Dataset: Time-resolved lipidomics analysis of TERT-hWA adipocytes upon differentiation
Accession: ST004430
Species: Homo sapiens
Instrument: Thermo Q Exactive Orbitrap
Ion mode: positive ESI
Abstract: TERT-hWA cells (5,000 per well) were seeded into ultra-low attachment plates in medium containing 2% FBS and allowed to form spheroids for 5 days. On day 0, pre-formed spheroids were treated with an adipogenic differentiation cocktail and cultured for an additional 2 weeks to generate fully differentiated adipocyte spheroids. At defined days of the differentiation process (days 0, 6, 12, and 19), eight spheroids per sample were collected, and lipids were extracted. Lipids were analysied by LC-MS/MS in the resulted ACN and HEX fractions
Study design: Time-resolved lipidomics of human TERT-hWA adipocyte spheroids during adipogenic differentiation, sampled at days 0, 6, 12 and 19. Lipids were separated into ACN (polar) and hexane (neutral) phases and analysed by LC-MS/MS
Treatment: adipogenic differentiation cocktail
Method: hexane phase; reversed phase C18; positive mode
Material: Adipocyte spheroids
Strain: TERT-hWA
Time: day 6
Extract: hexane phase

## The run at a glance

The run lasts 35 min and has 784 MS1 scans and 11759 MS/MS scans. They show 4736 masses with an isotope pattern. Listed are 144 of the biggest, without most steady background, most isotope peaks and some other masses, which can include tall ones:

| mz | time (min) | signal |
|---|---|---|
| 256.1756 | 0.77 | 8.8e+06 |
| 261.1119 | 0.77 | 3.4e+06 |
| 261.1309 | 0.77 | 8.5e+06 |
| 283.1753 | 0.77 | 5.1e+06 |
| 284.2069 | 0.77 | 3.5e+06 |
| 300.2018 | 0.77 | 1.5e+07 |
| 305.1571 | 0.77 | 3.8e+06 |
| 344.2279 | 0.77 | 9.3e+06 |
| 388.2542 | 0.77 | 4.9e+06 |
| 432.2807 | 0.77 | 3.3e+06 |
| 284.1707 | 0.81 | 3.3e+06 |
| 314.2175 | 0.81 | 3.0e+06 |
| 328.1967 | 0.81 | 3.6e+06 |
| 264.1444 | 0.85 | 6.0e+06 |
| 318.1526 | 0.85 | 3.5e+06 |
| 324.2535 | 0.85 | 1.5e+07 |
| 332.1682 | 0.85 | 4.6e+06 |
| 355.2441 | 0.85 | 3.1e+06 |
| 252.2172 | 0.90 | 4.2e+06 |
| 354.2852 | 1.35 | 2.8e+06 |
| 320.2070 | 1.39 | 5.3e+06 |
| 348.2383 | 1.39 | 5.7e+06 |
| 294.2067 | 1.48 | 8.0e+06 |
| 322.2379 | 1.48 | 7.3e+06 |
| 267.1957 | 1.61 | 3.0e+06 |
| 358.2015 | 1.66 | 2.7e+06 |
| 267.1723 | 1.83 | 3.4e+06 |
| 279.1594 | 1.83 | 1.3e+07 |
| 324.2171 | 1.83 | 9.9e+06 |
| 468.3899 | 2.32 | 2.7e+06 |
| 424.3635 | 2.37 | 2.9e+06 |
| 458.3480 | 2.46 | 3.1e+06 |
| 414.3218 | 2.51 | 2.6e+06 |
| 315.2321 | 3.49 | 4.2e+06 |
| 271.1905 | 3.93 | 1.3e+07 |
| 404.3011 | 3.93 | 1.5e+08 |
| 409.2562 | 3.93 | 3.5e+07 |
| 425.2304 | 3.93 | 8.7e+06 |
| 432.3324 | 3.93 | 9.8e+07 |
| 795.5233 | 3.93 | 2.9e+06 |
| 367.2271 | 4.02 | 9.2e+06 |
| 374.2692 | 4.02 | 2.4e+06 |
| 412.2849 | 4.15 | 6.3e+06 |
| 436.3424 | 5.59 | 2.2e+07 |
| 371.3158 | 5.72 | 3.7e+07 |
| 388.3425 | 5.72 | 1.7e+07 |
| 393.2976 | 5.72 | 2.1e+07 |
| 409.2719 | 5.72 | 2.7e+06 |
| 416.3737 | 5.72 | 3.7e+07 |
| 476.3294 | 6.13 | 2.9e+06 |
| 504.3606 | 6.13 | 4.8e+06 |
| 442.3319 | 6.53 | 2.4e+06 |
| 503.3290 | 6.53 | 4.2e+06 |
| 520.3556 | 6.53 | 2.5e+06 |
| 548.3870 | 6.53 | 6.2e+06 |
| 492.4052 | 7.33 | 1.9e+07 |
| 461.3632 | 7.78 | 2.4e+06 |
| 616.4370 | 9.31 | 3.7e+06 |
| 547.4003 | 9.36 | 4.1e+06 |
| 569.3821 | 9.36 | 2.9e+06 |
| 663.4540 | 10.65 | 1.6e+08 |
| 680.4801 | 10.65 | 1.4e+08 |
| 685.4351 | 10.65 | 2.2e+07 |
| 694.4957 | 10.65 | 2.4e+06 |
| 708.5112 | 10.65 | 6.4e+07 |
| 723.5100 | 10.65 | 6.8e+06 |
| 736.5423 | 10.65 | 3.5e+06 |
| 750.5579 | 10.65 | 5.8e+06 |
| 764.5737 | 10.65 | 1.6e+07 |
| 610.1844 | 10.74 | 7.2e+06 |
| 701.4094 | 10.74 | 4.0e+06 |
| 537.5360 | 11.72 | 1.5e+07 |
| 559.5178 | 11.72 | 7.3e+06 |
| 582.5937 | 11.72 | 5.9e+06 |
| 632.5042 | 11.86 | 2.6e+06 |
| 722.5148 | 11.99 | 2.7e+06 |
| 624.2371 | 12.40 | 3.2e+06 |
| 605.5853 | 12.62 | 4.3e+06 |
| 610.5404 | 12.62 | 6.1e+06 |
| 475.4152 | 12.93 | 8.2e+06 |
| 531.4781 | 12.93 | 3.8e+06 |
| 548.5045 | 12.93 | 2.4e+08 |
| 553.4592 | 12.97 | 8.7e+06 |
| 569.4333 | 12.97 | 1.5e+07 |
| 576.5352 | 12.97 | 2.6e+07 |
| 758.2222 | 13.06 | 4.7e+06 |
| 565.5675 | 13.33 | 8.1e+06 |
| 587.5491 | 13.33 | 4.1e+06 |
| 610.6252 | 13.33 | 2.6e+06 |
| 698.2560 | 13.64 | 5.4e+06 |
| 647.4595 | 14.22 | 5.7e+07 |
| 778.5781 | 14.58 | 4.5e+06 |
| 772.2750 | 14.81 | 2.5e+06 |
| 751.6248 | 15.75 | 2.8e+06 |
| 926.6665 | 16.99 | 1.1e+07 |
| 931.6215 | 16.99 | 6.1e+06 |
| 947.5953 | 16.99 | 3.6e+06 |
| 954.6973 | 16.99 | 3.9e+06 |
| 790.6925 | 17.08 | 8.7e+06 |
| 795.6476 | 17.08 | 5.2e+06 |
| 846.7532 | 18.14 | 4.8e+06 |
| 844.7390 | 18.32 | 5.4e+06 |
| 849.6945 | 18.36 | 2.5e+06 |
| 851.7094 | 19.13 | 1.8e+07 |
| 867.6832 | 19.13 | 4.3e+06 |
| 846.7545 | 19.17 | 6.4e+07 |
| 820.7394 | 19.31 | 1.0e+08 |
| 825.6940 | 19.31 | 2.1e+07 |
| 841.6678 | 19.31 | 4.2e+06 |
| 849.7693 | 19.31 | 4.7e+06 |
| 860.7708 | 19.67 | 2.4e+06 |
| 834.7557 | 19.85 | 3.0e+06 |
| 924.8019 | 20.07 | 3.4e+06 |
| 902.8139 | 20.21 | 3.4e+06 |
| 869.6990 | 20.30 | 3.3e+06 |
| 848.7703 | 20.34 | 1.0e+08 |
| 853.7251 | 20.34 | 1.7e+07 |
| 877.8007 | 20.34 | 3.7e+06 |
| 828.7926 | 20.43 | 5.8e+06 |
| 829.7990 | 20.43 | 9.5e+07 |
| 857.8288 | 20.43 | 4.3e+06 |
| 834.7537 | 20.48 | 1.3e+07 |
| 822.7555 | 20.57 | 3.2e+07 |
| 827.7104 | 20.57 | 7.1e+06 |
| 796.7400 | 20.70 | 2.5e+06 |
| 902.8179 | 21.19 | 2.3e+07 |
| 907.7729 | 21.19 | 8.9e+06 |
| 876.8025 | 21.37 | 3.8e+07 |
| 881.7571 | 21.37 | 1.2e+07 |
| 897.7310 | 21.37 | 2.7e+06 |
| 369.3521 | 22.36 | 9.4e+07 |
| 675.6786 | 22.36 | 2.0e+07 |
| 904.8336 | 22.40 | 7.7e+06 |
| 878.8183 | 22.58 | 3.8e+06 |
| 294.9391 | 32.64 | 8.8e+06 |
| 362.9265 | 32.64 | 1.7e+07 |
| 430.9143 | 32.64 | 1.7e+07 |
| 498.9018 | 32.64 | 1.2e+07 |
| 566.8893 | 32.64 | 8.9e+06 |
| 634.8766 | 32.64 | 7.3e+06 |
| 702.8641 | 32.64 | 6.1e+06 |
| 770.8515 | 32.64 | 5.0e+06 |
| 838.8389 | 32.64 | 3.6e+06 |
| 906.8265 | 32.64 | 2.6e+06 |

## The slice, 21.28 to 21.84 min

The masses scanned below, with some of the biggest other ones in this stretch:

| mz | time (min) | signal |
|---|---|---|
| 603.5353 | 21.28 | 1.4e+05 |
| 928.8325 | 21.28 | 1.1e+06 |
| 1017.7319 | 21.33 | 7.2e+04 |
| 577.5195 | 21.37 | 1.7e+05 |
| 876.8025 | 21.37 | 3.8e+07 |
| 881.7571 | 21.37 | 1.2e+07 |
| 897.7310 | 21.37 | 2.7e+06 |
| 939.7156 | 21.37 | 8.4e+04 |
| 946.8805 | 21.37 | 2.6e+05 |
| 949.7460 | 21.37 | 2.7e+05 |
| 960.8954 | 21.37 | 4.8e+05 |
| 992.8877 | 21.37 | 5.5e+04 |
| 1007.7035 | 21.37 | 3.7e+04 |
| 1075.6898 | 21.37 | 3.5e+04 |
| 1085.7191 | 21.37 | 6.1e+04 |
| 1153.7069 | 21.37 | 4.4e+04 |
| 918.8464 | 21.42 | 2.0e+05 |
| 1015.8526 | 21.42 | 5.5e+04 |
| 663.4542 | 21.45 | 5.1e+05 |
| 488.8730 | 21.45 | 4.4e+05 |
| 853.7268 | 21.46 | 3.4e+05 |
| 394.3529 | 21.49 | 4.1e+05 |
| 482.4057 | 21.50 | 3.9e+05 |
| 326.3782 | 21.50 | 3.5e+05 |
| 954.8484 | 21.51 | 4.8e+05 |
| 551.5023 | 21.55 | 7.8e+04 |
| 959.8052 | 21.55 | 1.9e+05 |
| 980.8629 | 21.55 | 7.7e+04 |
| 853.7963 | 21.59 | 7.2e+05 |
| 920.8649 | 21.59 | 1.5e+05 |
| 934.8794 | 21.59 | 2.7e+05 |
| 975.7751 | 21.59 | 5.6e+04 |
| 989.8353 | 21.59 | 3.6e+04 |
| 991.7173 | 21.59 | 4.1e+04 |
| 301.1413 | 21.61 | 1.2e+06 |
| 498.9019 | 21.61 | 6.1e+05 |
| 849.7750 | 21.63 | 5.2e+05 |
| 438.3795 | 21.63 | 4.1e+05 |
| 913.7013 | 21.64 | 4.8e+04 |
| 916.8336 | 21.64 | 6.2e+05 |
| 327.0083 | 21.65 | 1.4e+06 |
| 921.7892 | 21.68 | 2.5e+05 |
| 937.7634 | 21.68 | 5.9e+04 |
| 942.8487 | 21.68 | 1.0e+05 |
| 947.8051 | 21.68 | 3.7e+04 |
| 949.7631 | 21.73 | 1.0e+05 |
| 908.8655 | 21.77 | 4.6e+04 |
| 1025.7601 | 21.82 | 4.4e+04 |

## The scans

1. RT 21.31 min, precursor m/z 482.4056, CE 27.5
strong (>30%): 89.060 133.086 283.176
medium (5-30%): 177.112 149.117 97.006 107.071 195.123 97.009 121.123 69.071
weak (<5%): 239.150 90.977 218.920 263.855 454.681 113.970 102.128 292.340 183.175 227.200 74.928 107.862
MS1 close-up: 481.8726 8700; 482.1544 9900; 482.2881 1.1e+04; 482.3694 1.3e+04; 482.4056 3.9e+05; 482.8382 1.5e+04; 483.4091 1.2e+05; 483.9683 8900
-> C25H56NO7+; most likely C25H52O7 as [M+NH4]+. No structure assigned. Likely class: Organooxygen compounds.
Fragment ions:
m/z 283.176 C12H27O7+
m/z 239.150 C10H23O6+
m/z 195.123 C8H19O5+
m/z 149.117 C7H17O3+
m/z 107.071 C4H11O3+
m/z 69.071 C5H9+
Structure candidates for C25H52O7 [M+NH4]+, most likely first:
CCCCCCCCCCCCCOCCOCCOCCOCCOCCOCCO (0.27)
CCCCCCCCCCCC(C)OCCOCCOCCOCCOCCOCCO (in silico) (0.08)
not listed (0.65)

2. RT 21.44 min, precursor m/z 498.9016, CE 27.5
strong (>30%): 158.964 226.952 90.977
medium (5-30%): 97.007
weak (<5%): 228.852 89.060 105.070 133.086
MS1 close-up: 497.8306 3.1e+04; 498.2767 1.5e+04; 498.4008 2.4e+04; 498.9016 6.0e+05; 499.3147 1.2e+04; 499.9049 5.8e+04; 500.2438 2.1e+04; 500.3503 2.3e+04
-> Reads as salt cluster ion.

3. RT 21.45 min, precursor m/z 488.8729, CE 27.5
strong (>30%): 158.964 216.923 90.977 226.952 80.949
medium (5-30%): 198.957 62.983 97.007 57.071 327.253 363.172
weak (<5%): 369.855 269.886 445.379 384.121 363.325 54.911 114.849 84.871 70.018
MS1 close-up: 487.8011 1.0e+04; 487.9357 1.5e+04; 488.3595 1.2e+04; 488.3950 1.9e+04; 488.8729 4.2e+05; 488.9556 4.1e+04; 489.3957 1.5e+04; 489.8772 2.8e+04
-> Reads as inorganic or metal-containing ion.

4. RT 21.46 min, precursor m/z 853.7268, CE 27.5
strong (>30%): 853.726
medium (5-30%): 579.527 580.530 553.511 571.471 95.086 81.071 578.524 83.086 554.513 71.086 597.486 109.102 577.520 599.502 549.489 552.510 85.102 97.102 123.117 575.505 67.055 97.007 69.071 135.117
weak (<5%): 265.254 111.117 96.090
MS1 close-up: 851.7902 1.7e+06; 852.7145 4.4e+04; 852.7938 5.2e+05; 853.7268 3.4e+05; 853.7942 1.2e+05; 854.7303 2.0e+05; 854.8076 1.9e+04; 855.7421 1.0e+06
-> Tentative composition C53H98NaO6+. Likely class: Glycerolipids.
Fragment ions:
m/z 853.726 precursor
m/z 599.502 C37H68NaO4+
m/z 597.486 C37H66NaO4+
m/z 571.471 C35H64NaO4+
m/z 265.254 C18H33O+
m/z 135.117 C10H15+
m/z 123.117 C9H15+
m/z 111.117 C8H15+
m/z 109.102 C8H13+
m/z 97.102 C7H13+
m/z 95.086 C7H11+
m/z 85.102 C6H13+
m/z 83.086 C6H11+
m/z 81.071 C6H9+
m/z 71.086 C5H11+
m/z 69.071 C5H9+
m/z 67.055 C5H7+

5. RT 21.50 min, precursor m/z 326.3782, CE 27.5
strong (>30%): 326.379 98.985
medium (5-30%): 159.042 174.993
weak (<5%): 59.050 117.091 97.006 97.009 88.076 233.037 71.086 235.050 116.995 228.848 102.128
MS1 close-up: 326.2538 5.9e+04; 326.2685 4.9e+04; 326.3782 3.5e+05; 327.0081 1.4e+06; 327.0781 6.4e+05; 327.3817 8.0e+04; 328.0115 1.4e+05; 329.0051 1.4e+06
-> Tentative composition C22H48N+.

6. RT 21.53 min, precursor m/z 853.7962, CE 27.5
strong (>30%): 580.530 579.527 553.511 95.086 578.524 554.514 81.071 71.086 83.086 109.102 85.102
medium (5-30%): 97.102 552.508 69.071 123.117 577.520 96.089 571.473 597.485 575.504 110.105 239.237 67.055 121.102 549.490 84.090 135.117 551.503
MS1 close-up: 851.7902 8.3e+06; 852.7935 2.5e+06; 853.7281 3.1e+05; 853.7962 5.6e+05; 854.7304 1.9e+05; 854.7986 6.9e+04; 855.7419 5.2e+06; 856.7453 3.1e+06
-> The ion is C52H105N2O6+. This ion alone may not settle the call.

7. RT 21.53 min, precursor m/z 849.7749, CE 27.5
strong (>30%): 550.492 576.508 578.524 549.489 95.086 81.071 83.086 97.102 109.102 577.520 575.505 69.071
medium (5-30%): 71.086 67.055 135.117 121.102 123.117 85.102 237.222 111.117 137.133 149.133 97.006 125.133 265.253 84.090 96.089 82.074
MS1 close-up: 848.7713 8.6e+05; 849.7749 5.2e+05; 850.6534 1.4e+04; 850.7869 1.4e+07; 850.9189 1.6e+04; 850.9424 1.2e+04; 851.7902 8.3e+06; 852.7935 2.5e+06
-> The ion is C53H102NO6+. Likely class: Glycerolipids. What was isolated is the M+1 isotope of that ion.

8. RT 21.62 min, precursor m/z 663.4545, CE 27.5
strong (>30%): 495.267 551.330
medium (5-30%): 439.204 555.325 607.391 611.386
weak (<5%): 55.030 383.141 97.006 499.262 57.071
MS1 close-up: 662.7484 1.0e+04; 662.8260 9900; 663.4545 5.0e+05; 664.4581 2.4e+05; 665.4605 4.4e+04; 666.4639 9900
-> [M+H]+ of Tris(2,4-di-tert-butylphenyl)phosphate (C42H63O4P); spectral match. CC(C)(C)c1ccc(OP(=O)(Oc2ccc(C(C)(C)C)cc2C(C)(C)C)Oc2ccc(C(C)(C)C)cc2C(C)(C)C)c(C(C)(C)C)c1. (Organic phosphoric acids and derivatives).
Fragment ions:
m/z 551.330 C34H48O4P+
m/z 495.267 C30H40O4P+
m/z 439.204 C26H32O4P+

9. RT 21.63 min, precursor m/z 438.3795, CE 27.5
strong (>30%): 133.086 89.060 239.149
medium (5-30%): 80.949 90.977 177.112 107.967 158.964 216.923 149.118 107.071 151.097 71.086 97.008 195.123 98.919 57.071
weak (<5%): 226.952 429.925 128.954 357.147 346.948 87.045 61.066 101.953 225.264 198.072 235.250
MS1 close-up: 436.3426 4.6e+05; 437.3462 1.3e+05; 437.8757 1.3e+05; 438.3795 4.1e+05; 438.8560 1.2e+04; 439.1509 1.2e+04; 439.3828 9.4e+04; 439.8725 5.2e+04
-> C23H52NO6+; most likely C23H48O6 as [M+NH4]+. No structure assigned. Likely class: Organooxygen compounds.
Fragment ions:
m/z 239.149 C10H23O6+
m/z 195.123 C8H19O5+
m/z 151.097 C6H15O4+
m/z 149.118 C7H17O3+
m/z 107.071 C4H11O3+
m/z 71.086 C5H11+
m/z 57.071 C4H9+

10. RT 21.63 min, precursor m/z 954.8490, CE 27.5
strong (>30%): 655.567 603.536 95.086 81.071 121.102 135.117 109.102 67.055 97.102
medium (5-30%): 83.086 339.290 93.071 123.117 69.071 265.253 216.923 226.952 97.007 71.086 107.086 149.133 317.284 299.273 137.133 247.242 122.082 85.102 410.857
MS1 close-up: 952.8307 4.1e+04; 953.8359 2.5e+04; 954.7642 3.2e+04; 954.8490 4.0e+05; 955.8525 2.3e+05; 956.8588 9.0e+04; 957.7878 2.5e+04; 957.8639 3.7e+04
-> triacylglycerol; TG 58:5; C61H108O6; [M+NH4]+.
Fragment ions:
m/z 655.567 C43H75O4+
m/z 603.536 C39H71O4+
m/z 339.290 C21H39O3+
m/z 317.284 C22H37O+
m/z 265.253 C18H33O+
m/z 247.242 C18H31+
m/z 149.133 C11H17+
m/z 137.133 C10H17+
m/z 135.117 C10H15+
m/z 123.117 C9H15+
m/z 122.082 C4H12NO3+
m/z 121.102 C9H13+
m/z 109.102 C8H13+
m/z 107.086 C8H11+
m/z 97.102 C7H13+
m/z 95.086 C7H11+
m/z 93.071 C7H9+
m/z 85.102 C6H13+
m/z 83.086 C6H11+
m/z 81.071 C6H9+
m/z 71.086 C5H11+
m/z 69.071 C5H9+
m/z 67.055 C5H7+

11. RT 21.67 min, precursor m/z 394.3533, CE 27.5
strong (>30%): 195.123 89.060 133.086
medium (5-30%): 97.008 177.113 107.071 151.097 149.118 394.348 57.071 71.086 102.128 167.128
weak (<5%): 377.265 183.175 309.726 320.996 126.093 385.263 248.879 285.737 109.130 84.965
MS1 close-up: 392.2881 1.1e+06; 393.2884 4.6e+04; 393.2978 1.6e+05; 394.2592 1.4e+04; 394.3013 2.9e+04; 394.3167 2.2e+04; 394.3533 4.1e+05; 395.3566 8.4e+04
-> C21H48NO5+; most likely C21H44O5 as [M+NH4]+. No structure assigned. Likely class: Organooxygen compounds.
Fragment ions:
m/z 195.123 C8H19O5+
m/z 183.175 C12H23O+
m/z 151.097 C6H15O4+
m/z 149.118 C7H17O3+
m/z 107.071 C4H11O3+
m/z 71.086 C5H11+
m/z 57.071 C4H9+
Structure candidates for C21H44O5 [M+NH4]+, most likely first:
2-[2-[2-(2-tridecoxyethoxy)ethoxy]ethoxy]ethanol, CCCCCCCCCCCCCOCCOCCOCCOCCO (0.13)
2-[2-[2-(2-tridecan-7-yloxyethoxy)ethoxy]ethoxy]ethanol, CCCCCCC(CCCCCC)OCCOCCOCCOCCO (0.06)
CCCCCCCCCCCC(C)OCCOCCOCCOCCO (in silico) (0.04)
not listed (0.77)

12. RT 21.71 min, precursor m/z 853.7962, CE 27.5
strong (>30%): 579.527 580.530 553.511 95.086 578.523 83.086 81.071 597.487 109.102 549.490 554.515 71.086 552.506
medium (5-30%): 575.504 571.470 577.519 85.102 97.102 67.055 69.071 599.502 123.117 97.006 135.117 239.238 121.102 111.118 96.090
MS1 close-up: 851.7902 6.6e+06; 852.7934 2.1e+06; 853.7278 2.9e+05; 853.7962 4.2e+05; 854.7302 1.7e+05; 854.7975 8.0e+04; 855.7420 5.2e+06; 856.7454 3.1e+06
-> The ion is C52H105N2O6+. This ion alone may not settle the call.
Fragment ions:
m/z 599.502 C34H67N2O6+
m/z 577.519 C32H69N2O6+
m/z 575.504 C32H67N2O6+
m/z 571.470 C32H63N2O6+
m/z 554.515 C34H68NO4+
m/z 239.238 C16H31O+
m/z 135.117 C10H15+
m/z 123.117 C9H15+
m/z 121.102 C9H13+
m/z 111.118 C8H15+
m/z 109.102 C8H13+
m/z 97.102 C7H13+
m/z 95.086 C7H11+
m/z 85.102 C6H13+
m/z 83.086 C6H11+
m/z 81.071 C6H9+
m/z 71.086 C5H11+
m/z 69.071 C5H9+
m/z 67.055 C5H7+

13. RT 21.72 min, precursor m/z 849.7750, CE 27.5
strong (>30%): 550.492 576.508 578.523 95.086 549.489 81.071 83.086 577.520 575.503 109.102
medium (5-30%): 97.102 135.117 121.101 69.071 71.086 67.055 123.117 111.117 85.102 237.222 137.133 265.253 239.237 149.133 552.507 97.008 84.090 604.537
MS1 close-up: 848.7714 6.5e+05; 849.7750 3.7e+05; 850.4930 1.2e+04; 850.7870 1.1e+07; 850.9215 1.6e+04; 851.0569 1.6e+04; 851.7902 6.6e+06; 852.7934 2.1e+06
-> The ion is C53H102NO6+. Likely class: Glycerolipids. What was isolated is the M+1 isotope of that ion.

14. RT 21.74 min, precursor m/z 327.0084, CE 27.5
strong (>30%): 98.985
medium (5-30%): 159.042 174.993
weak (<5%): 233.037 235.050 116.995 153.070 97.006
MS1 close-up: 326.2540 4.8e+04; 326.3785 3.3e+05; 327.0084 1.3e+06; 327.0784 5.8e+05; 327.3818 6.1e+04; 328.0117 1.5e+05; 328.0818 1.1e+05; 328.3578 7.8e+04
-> Tentative composition C9H19Cl3O4P+.

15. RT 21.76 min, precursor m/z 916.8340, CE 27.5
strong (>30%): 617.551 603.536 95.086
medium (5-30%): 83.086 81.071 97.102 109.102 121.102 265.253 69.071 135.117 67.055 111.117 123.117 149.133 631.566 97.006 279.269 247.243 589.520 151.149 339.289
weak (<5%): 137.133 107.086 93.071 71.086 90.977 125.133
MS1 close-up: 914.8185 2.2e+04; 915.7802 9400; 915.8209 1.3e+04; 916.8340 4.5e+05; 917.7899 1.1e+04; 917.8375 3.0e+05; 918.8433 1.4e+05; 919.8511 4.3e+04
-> [M+NH4]+ of TG 55:3, C58H106O6 (rule-based lipid annotation).
Fragment ions:
m/z 617.551 C40H73O4+
m/z 603.536 C39H71O4+
m/z 589.520 C38H69O4+
m/z 279.269 C19H35O+
m/z 265.253 C18H33O+
m/z 247.243 C18H31+
m/z 151.149 C11H19+
m/z 149.133 C11H17+
m/z 137.133 C10H17+
m/z 135.117 C10H15+
m/z 123.117 C9H15+
m/z 121.102 C9H13+
m/z 111.117 C8H15+
m/z 109.102 C8H13+
m/z 107.086 C8H11+
m/z 97.102 C7H13+
m/z 95.086 C7H11+
m/z 93.071 C7H9+
m/z 83.086 C6H11+
m/z 81.071 C6H9+
m/z 71.086 C5H11+
m/z 69.071 C5H9+
m/z 67.055 C5H7+

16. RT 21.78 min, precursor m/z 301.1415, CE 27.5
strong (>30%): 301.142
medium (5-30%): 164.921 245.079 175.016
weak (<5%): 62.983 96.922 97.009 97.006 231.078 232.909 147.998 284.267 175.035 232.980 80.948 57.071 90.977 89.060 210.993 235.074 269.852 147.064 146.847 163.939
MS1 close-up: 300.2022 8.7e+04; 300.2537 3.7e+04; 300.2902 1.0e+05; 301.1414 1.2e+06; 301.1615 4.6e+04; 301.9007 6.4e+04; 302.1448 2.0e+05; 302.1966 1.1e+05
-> Tentative composition C16H22NaO4+. A better scan would help confirm this.

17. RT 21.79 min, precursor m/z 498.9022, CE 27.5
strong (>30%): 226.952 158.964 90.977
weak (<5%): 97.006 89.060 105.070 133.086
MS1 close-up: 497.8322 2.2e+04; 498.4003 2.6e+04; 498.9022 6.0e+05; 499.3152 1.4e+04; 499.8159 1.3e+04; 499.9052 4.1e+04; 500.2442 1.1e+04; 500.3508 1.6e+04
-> Reads as salt cluster ion.

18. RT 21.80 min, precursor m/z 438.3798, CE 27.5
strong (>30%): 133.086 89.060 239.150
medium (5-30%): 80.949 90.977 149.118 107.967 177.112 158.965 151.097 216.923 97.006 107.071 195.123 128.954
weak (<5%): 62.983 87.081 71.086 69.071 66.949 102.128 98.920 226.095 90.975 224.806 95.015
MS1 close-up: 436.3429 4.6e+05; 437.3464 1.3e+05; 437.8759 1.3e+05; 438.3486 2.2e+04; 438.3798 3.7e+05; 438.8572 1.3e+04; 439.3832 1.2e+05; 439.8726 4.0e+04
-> C23H52NO6+; most likely C23H48O6 as [M+NH4]+. No structure assigned. Likely class: Organooxygen compounds.
Fragment ions:
m/z 239.150 C10H23O6+
m/z 195.123 C8H19O5+
m/z 151.097 C6H15O4+
m/z 149.118 C7H17O3+
m/z 107.071 C4H11O3+

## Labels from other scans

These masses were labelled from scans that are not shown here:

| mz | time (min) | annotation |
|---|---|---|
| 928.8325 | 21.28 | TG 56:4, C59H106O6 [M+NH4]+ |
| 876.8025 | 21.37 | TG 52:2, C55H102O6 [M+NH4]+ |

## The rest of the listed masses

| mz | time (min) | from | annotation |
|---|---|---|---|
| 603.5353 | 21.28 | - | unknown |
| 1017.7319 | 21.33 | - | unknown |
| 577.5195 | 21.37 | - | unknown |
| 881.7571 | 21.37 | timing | probably [M+Na]+ of the molecule that gives 876.8025 (TG 52:2) |
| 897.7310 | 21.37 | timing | probably [M+K]+ of the molecule that gives 876.8025 (TG 52:2) |
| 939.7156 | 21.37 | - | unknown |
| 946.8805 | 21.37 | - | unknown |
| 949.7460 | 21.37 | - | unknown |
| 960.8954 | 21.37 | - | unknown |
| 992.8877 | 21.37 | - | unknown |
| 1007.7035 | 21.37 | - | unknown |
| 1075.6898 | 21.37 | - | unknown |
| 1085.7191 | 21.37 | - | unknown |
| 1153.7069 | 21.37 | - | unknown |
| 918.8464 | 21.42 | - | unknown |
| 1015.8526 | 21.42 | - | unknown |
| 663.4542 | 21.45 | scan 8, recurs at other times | putatively Tris(2,4-di-tert-butylphenyl)phosphate, C42H63O4P [M+H]+, usually a lab contaminant (perhaps background, or a peak's tail) |
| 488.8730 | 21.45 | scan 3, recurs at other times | probably an inorganic or metal-containing ion (perhaps background, or a peak's tail) |
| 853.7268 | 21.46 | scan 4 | tentatively C53H98NaO6+ |
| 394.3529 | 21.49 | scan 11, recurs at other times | probably C21H44O5 [M+NH4]+ (perhaps background, or a peak's tail) |
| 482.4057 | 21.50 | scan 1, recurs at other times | probably C25H52O7 [M+NH4]+ (perhaps background, or a peak's tail) |
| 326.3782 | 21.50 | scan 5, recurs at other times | tentatively C22H48N+ (perhaps background, or a peak's tail) |
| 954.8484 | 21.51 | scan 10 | TG 58:5, C61H108O6 [M+NH4]+ |
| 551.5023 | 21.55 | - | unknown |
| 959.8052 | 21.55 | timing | probably [M+Na]+ of the molecule that gives 954.8484 (TG 58:5) |
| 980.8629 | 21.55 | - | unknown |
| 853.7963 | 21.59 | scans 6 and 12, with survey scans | probably an isotope peak of 850.7870, and not the ion that its scan alone suggests |
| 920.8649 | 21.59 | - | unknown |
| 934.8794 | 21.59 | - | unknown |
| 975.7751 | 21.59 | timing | probably [M+K]+ of the molecule that gives 954.8484 (TG 58:5) |
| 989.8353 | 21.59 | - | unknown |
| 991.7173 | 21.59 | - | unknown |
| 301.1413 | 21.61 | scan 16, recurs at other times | tentatively C16H22NaO4+ (perhaps background, or a peak's tail) |
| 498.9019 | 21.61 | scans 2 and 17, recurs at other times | probably a salt cluster ion (perhaps background, or a peak's tail) |
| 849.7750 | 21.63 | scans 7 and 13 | perhaps an isotope peak of C53H102NO6+ |
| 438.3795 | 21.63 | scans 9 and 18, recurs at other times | probably C23H48O6 [M+NH4]+ (perhaps background, or a peak's tail) |
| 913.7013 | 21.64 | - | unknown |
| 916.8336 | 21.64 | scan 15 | TG 55:3, C58H106O6 [M+NH4]+ |
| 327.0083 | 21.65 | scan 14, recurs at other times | tentatively C9H19Cl3O4P+ (perhaps background, or a peak's tail) |
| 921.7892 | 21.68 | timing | probably [M+Na]+ of the molecule that gives 916.8336 (TG 55:3) |
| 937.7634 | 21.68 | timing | probably [M+K]+ of the molecule that gives 916.8336 (TG 55:3) |
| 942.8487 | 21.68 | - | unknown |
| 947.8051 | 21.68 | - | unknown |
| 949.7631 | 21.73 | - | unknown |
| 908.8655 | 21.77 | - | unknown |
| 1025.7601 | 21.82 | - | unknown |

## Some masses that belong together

- At 21.37 min, 3 masses probably come from one molecule, TG 52:2 (C55H102O6): 876.8025 [M+NH4]+, 881.7571 [M+Na]+ and 897.7310 [M+K]+.
- At 21.51 min, 3 masses probably come from one molecule, TG 58:5 (C61H108O6): 954.8484 [M+NH4]+, 959.8052 [M+Na]+ and 975.7751 [M+K]+.
- At 21.64 min, 3 masses probably come from one molecule, TG 55:3 (C58H106O6): 916.8336 [M+NH4]+, 921.7892 [M+Na]+ and 937.7634 [M+K]+.